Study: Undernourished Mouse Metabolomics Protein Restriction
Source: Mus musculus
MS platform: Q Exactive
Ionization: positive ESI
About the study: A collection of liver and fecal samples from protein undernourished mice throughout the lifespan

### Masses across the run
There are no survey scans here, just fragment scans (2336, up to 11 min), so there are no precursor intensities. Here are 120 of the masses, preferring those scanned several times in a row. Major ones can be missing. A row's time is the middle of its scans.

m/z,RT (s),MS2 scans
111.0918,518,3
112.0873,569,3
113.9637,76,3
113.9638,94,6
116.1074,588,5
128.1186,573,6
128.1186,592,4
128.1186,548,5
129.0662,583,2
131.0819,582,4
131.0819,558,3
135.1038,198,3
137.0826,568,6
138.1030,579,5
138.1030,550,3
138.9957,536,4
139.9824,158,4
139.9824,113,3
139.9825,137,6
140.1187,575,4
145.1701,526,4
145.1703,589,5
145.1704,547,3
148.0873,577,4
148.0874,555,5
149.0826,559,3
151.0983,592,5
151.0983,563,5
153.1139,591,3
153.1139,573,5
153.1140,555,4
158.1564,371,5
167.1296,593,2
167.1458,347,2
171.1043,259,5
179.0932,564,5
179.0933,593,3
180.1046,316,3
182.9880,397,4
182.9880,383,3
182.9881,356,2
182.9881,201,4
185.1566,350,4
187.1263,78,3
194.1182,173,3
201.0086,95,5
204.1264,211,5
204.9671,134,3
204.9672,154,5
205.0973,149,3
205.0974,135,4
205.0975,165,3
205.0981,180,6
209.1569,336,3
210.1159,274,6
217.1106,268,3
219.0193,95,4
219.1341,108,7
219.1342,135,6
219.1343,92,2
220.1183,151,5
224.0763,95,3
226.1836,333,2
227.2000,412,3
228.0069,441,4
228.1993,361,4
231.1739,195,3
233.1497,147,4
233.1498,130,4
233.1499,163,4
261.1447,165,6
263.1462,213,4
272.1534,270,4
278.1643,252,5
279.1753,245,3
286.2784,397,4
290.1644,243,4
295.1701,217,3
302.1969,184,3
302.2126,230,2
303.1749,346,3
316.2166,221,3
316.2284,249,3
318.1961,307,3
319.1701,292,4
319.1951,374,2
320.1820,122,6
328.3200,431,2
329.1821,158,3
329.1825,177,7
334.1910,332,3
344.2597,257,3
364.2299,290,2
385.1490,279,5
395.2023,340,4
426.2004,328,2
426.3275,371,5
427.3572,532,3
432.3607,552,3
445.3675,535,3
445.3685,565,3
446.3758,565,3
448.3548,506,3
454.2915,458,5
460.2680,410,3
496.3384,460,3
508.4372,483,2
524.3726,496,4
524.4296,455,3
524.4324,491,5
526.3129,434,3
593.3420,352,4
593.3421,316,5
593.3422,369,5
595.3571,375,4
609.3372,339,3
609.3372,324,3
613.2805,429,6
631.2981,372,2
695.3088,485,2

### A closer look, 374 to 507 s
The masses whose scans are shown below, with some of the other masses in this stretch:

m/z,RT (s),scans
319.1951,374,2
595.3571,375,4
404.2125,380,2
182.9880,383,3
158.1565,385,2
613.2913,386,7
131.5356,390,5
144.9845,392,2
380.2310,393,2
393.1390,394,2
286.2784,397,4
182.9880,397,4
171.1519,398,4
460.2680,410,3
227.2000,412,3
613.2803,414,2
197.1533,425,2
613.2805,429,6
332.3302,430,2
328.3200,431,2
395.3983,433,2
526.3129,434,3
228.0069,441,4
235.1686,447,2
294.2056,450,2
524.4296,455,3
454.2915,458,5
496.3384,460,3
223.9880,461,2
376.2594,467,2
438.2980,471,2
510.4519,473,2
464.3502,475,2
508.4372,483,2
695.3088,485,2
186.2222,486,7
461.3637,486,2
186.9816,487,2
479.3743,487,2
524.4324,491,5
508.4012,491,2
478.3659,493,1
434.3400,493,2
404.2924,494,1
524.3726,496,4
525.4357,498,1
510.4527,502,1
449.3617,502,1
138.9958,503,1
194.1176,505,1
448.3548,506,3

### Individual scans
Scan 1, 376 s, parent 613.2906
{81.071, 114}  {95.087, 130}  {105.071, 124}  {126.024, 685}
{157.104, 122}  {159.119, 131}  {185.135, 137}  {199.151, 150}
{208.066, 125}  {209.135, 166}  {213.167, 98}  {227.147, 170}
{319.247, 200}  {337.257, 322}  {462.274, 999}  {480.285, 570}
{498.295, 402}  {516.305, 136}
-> [M+NH4]+ of C26H45NO10S2; a weak lead is 3-Sulfocholyltaurine, CC(CCC(=O)NCCS(=O)(=O)O)C1CCC2C3C(O)CC4CC(OS(=O)(=O)O)CCC4(C)C3CC(O)C12C or something close to it. Class: Steroids and steroid derivatives.
Possible structures for C26H45NO10S2 [M+NH4]+ (probability): 3-Sulfocholyltaurine, CC(CCC(=O)NCCS(=O)(=O)O)C1CCC2C3C(O)CC4CC(OS(=O)(=O)O)CCC4(C)C3CC(O)C12C, p=0.26 | CC(CCC(=O)NCCS(=O)(=O)O)C1CCC2C3C(OS(=O)(=O)O)CC4CC(O)CCC4(C)C3CC(O)C12C, p=0.16 | something else, p=0.58
Assigned peaks: 81.071 C6H9+ | 95.087 C7H11+ | 105.071 C8H9+ | 157.104 C9H17S+ | 159.119 C9H19S+ | 185.135 C11H21S+ | 199.151 C12H23S+ | 209.135 C13H21S+ | 213.167 C13H25S+ | 227.147 C13H23OS+ | 498.295 C23H48NO6S2+

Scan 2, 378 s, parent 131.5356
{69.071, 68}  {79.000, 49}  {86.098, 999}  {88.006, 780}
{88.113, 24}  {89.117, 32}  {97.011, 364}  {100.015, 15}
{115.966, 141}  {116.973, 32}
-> No confident formula. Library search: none.

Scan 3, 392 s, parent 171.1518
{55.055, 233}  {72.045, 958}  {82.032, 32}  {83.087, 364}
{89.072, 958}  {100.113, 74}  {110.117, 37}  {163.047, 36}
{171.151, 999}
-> Fragments with one fitting formula: 100.113 C6H14N+, 89.072 C3H9N2O+, 83.087 C6H11+, 72.045 C3H6NO+, 55.055 C4H7+. No confident formula. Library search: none.

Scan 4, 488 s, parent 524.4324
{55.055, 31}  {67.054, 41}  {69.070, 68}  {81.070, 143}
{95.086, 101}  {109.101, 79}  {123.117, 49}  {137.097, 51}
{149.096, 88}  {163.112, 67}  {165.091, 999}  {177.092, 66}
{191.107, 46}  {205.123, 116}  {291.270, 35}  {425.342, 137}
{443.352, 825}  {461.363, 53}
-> C31H58NO5+; most likely C31H54O5 as [M+NH4]+. No structure assigned. Class: Prenol lipids.
Assigned peaks: 67.054 C5H7+ | 69.070 C5H9+ | 81.070 C6H9+ | 95.086 C7H11+ | 109.101 C8H13+ | 123.117 C9H15+ | 137.097 C9H13O+ | 149.096 C10H13O+ | 163.112 C11H15O+ | 165.091 C10H13O2+ | 177.092 C11H13O2+ | 191.107 C12H15O2+ | 205.123 C13H17O2+ | 425.342 C29H45O2+ | 443.352 C29H47O3+ | 461.363 C29H49O4+

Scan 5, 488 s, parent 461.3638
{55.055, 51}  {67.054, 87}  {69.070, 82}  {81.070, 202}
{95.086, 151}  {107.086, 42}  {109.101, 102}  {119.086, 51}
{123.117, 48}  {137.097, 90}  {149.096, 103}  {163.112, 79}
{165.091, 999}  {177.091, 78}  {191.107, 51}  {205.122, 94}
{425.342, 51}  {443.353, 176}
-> [M+H]+ of C29H48O4; a weak lead is 13'-carboxy-alpha-tocopherol, Cc1c(C)c2c(c(C)c1O)CCC(C)(CCCC(C)CCCC(C)CCCC(C)C(=O)O)O2 or something close to it. Class: Prenol lipids.
Possible structures for C29H48O4 [M+H]+ (probability): 13'-carboxy-alpha-tocopherol, Cc1c(C)c2c(c(C)c1O)CCC(C)(CCCC(C)CCCC(C)CCCC(C)C(=O)O)O2, p=0.33 | something else, p=0.67
Assigned peaks: 55.055 C4H7+ | 67.054 C5H7+ | 69.070 C5H9+ | 81.070 C6H9+ | 95.086 C7H11+ | 107.086 C8H11+ | 109.101 C8H13+ | 119.086 C9H11+ | 123.117 C9H15+ | 137.097 C9H13O+ | 149.096 C10H13O+ | 163.112 C11H15O+ | 165.091 C10H13O2+ | 177.091 C11H13O2+ | 191.107 C12H15O2+ | 205.122 C13H17O2+ | 425.342 C29H45O2+ | 443.353 C29H47O3+

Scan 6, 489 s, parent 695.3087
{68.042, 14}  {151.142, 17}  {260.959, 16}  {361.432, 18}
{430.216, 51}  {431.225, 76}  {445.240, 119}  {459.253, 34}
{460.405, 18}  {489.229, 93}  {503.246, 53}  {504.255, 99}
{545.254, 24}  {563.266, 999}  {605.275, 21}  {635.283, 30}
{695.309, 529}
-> Best ion formula, uncertain: C39H43N4O8+. A better scan would help confirm this.
Possible structures for C39H42N4O8 [M+H]+ (probability): C=Cc1c(C)c2cc3[nH]c(cc4nc(cc5nc(cc1[nH]2)C(C)=C5CCC(=O)OC1OC(CO)C(O)C1O)C(CCC(=O)O)=C4C)c(C)c3C=C, p=0.17 | something else, p=0.83
Assigned peaks: 563.266 C34H35N4O4+ | 695.309 C39H43N4O8+ (precursor)

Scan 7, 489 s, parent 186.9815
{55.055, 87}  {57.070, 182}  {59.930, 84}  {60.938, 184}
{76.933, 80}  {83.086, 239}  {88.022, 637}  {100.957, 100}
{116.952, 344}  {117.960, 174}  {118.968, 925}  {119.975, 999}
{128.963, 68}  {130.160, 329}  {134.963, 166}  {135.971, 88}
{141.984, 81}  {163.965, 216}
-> Reads as inorganic or metal-containing ion.

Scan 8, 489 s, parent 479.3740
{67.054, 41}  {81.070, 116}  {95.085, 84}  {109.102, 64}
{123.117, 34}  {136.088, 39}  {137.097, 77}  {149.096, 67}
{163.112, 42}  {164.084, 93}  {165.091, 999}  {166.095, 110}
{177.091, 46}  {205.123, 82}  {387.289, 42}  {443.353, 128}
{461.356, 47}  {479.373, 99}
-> C29H51O5+; most likely C29H50O5 as [M+H]+. No structure assigned. Class: Prenol lipids. A better scan would help confirm this.
Possible structures for C29H50O5 [M+H]+ (probability): Cc1c(C)c2c(c(C)c1O)CCC(C)(CCCC(C)CCCC(C)(O)CCC(O)C(C)(C)O)O2, p=0.25 | CCC(O)C(O)CCC(C)(O)CCCC(C)CCCC1(C)CCc2c(C)c(O)c(C)c(C)c2O1, p=0.05 | Cc1c(C)c2c(c(C)c1O)CCC(C)(CCCC(CO)CCCC(CO)CCCC(C)CO)O2, p=0.04 | something else, p=0.66
Assigned peaks: 67.054 C5H7+ | 81.070 C6H9+ | 95.085 C7H11+ | 109.102 C8H13+ | 137.097 C9H13O+ | 149.096 C10H13O+ | 163.112 C11H15O+ | 165.091 C10H13O2+ | 177.091 C11H13O2+ | 205.123 C13H17O2+ | 443.353 C29H47O3+ | 479.373 C29H51O5+ (precursor)

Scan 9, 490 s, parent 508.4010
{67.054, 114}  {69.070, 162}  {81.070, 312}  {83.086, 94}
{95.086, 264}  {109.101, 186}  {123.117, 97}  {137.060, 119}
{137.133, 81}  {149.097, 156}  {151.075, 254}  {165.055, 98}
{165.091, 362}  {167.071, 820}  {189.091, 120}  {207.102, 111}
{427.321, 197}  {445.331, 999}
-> C30H54NO5+; most likely C30H50O5 as [M+NH4]+. No structure assigned. A better scan would help confirm this.
Assigned peaks: 67.054 C5H7+ | 69.070 C5H9+ | 81.070 C6H9+ | 83.086 C6H11+ | 95.086 C7H11+ | 109.101 C8H13+ | 123.117 C9H15+ | 137.060 C8H9O2+ | 137.133 C10H17+ | 149.097 C10H13O+ | 151.075 C9H11O2+ | 165.055 C9H9O3+ | 165.091 C10H13O2+ | 167.071 C9H11O3+ | 189.091 C12H13O2+ | 207.102 C12H15O3+ | 427.321 C28H43O3+ | 445.331 C28H45O4+

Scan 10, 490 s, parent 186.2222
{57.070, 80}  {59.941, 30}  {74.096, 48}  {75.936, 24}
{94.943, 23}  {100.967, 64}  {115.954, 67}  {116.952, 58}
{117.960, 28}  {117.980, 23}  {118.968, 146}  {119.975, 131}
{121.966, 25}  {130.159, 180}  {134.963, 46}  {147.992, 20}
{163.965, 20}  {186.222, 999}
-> Composition C12H28N+; not identified further.

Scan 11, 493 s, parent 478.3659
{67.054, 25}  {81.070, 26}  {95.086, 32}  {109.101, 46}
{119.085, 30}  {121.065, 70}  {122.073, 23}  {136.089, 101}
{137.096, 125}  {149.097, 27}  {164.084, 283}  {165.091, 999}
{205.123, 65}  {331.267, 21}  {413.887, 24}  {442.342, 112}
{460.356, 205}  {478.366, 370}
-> Losses from the precursor: H2O to 460.356, 2 H2O to 442.342. Tentative formulas, best first: C32H48NO2+ 0.67; C25H53NO5P+ 0.24. If C32H48NO2+: fragment formulas: 460.356 C32H46NO+, 442.342 C32H44N+, 205.123 C13H17O2+, 165.091 C10H13O2+, 137.096 C9H13O+, 121.065 C8H9O+, 109.101 C8H13+. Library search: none.

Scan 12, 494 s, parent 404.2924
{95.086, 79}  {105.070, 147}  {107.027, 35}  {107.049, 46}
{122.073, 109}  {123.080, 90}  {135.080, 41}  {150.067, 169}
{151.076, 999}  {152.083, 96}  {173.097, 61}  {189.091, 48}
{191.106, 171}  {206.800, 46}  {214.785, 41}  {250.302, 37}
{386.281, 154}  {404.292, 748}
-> Losses from the precursor: H2O to 386.281. Tentative formulas, best first: C21H43NO4P+ 0.32; C23H38N3O3+ 0.14. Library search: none.

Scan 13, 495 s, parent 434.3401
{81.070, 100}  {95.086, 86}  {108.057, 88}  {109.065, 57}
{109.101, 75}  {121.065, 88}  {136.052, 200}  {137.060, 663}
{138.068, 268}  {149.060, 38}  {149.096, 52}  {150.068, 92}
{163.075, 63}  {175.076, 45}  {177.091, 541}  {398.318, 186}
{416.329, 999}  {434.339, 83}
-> Losses from the precursor: H2O to 416.329, 2 H2O to 398.318. Tentative formulas, best first: C25H44N3O3+ 0.70. The first would be C25H43N3O3 as [M+H]+. If C25H44N3O3+: fragments: 416.329 C25H42N3O2+, 398.318 C25H40N3O+, 177.091 C11H13O2+, 175.076 C11H11O2+, 163.075 C10H11O2+, 149.096 C10H13O+, 137.060 C8H9O2+, 121.065 C8H9O+, 109.101 C8H13+, 109.065 C7H9O+, 95.086 C7H11+, 81.070 C6H9+. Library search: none.

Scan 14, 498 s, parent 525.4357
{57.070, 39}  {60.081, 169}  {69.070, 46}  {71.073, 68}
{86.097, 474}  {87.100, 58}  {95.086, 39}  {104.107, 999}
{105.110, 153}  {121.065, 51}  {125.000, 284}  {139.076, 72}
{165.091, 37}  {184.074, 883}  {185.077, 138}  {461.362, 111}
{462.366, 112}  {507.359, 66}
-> Fragments with one fitting formula: 104.107 C5H14NO+, 86.097 C5H12N+, 60.081 C3H10N+. No confident formula. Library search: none.

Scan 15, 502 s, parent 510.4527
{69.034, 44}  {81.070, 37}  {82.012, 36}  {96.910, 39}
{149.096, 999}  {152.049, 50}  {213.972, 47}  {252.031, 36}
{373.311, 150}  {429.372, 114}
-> Best ion formula, uncertain: C31H60NO4+.
Assigned peaks: 69.034 C4H5O+ | 149.096 C10H13O+ | 429.372 C29H49O2+

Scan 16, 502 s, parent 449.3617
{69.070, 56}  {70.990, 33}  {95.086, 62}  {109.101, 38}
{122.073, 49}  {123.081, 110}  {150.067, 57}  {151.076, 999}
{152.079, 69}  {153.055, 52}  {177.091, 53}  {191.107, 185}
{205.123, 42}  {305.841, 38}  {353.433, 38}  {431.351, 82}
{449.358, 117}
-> C28H49O4+; most likely C28H48O4 as [M+H]+. No structure assigned. Class: Prenol lipids. A better scan would help confirm this.
Assigned peaks: 69.070 C5H9+ | 95.086 C7H11+ | 123.081 C8H11O+ | 151.076 C9H11O2+ | 153.055 C8H9O3+ | 177.091 C11H13O2+ | 191.107 C12H15O2+ | 205.123 C13H17O2+ | 431.351 C28H47O3+ | 449.358 C28H49O4+ (precursor)

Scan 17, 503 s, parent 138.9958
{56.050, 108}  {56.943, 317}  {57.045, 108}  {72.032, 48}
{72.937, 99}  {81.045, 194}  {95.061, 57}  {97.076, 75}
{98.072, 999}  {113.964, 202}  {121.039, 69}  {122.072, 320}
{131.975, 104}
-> Reads as inorganic or metal-containing ion. A better scan would help confirm this.

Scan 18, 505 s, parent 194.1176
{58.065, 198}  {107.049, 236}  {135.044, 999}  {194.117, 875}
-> [M]+ of C11H16NO2; a weak lead is (4-carboxyphenyl)methyl-trimethylazanium, C[N+](C)(C)Cc1ccc(C(=O)O)cc1 or something close to it.
Possible structures for C11H16NO2 [M]+ (probability): (4-carboxyphenyl)methyl-trimethylazanium, C[N+](C)(C)Cc1ccc(C(=O)O)cc1, p=0.35 | (3-carboxyphenyl)methyl-trimethylazanium, C[N+](C)(C)Cc1cccc(C(=O)O)c1, p=0.06 | something else, p=0.59
Assigned peaks: 58.065 C3H8N+ | 107.049 C7H7O+ | 135.044 C8H7O2+ | 194.117 C11H16NO2+ (precursor)

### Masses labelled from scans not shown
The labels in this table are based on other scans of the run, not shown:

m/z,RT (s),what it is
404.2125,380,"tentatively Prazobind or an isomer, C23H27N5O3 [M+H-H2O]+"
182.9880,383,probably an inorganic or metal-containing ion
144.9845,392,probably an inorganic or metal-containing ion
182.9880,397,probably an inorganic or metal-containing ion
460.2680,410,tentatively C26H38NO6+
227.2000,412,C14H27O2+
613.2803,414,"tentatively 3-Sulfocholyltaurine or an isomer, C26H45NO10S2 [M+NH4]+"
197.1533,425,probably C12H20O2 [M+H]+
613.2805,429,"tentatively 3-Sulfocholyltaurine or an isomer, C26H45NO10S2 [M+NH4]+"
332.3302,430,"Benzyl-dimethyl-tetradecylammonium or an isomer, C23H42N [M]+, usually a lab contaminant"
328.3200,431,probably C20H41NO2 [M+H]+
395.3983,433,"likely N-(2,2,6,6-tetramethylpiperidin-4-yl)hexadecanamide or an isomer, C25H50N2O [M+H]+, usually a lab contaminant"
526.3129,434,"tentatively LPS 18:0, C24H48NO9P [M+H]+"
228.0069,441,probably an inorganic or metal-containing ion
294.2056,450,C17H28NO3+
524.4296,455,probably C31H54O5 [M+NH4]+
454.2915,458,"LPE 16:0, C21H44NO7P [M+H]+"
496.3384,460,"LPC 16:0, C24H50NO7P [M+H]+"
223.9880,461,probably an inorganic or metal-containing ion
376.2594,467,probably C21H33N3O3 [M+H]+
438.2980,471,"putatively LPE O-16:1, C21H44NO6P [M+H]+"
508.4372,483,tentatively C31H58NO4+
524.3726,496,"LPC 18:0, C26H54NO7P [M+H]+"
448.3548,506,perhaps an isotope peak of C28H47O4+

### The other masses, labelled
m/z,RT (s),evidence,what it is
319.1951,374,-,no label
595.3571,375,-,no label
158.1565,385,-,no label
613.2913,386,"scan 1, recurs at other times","tentatively 3-Sulfocholyltaurine or an isomer, C26H45NO10S2 [M+NH4]+ (perhaps background, or a peak's tail)"
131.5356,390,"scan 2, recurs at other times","no label (perhaps background, or a peak's tail)"
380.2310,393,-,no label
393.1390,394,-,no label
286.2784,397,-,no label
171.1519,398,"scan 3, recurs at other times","no label (perhaps background, or a peak's tail)"
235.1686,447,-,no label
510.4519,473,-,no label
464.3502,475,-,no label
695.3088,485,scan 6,tentatively C39H43N4O8+
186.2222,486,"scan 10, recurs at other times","probably C12H28N+ (perhaps background, or a peak's tail)"
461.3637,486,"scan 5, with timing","tentatively 13'-carboxy-alpha-tocopherol or an isomer, C29H48O4 [M+H]+, though it may just be [M+H-H2O]+ of the molecule that gives 479.3743 (C29H50O5)"
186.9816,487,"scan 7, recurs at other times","probably an inorganic or metal-containing ion (perhaps background, or a peak's tail)"
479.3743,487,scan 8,probably C29H50O5 [M+H]+
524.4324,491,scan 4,probably C31H54O5 [M+NH4]+
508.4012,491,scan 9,probably C30H50O5 [M+NH4]+
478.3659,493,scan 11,no label
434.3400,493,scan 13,no label
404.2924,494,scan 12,no label
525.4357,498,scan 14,no label
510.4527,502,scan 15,tentatively C31H60NO4+
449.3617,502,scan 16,probably C28H48O4 [M+H]+
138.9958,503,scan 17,probably an inorganic or metal-containing ion
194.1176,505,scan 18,"tentatively (4-carboxyphenyl)methyl-trimethylazanium or an isomer, C11H16NO2 [M]+, usually a lab contaminant"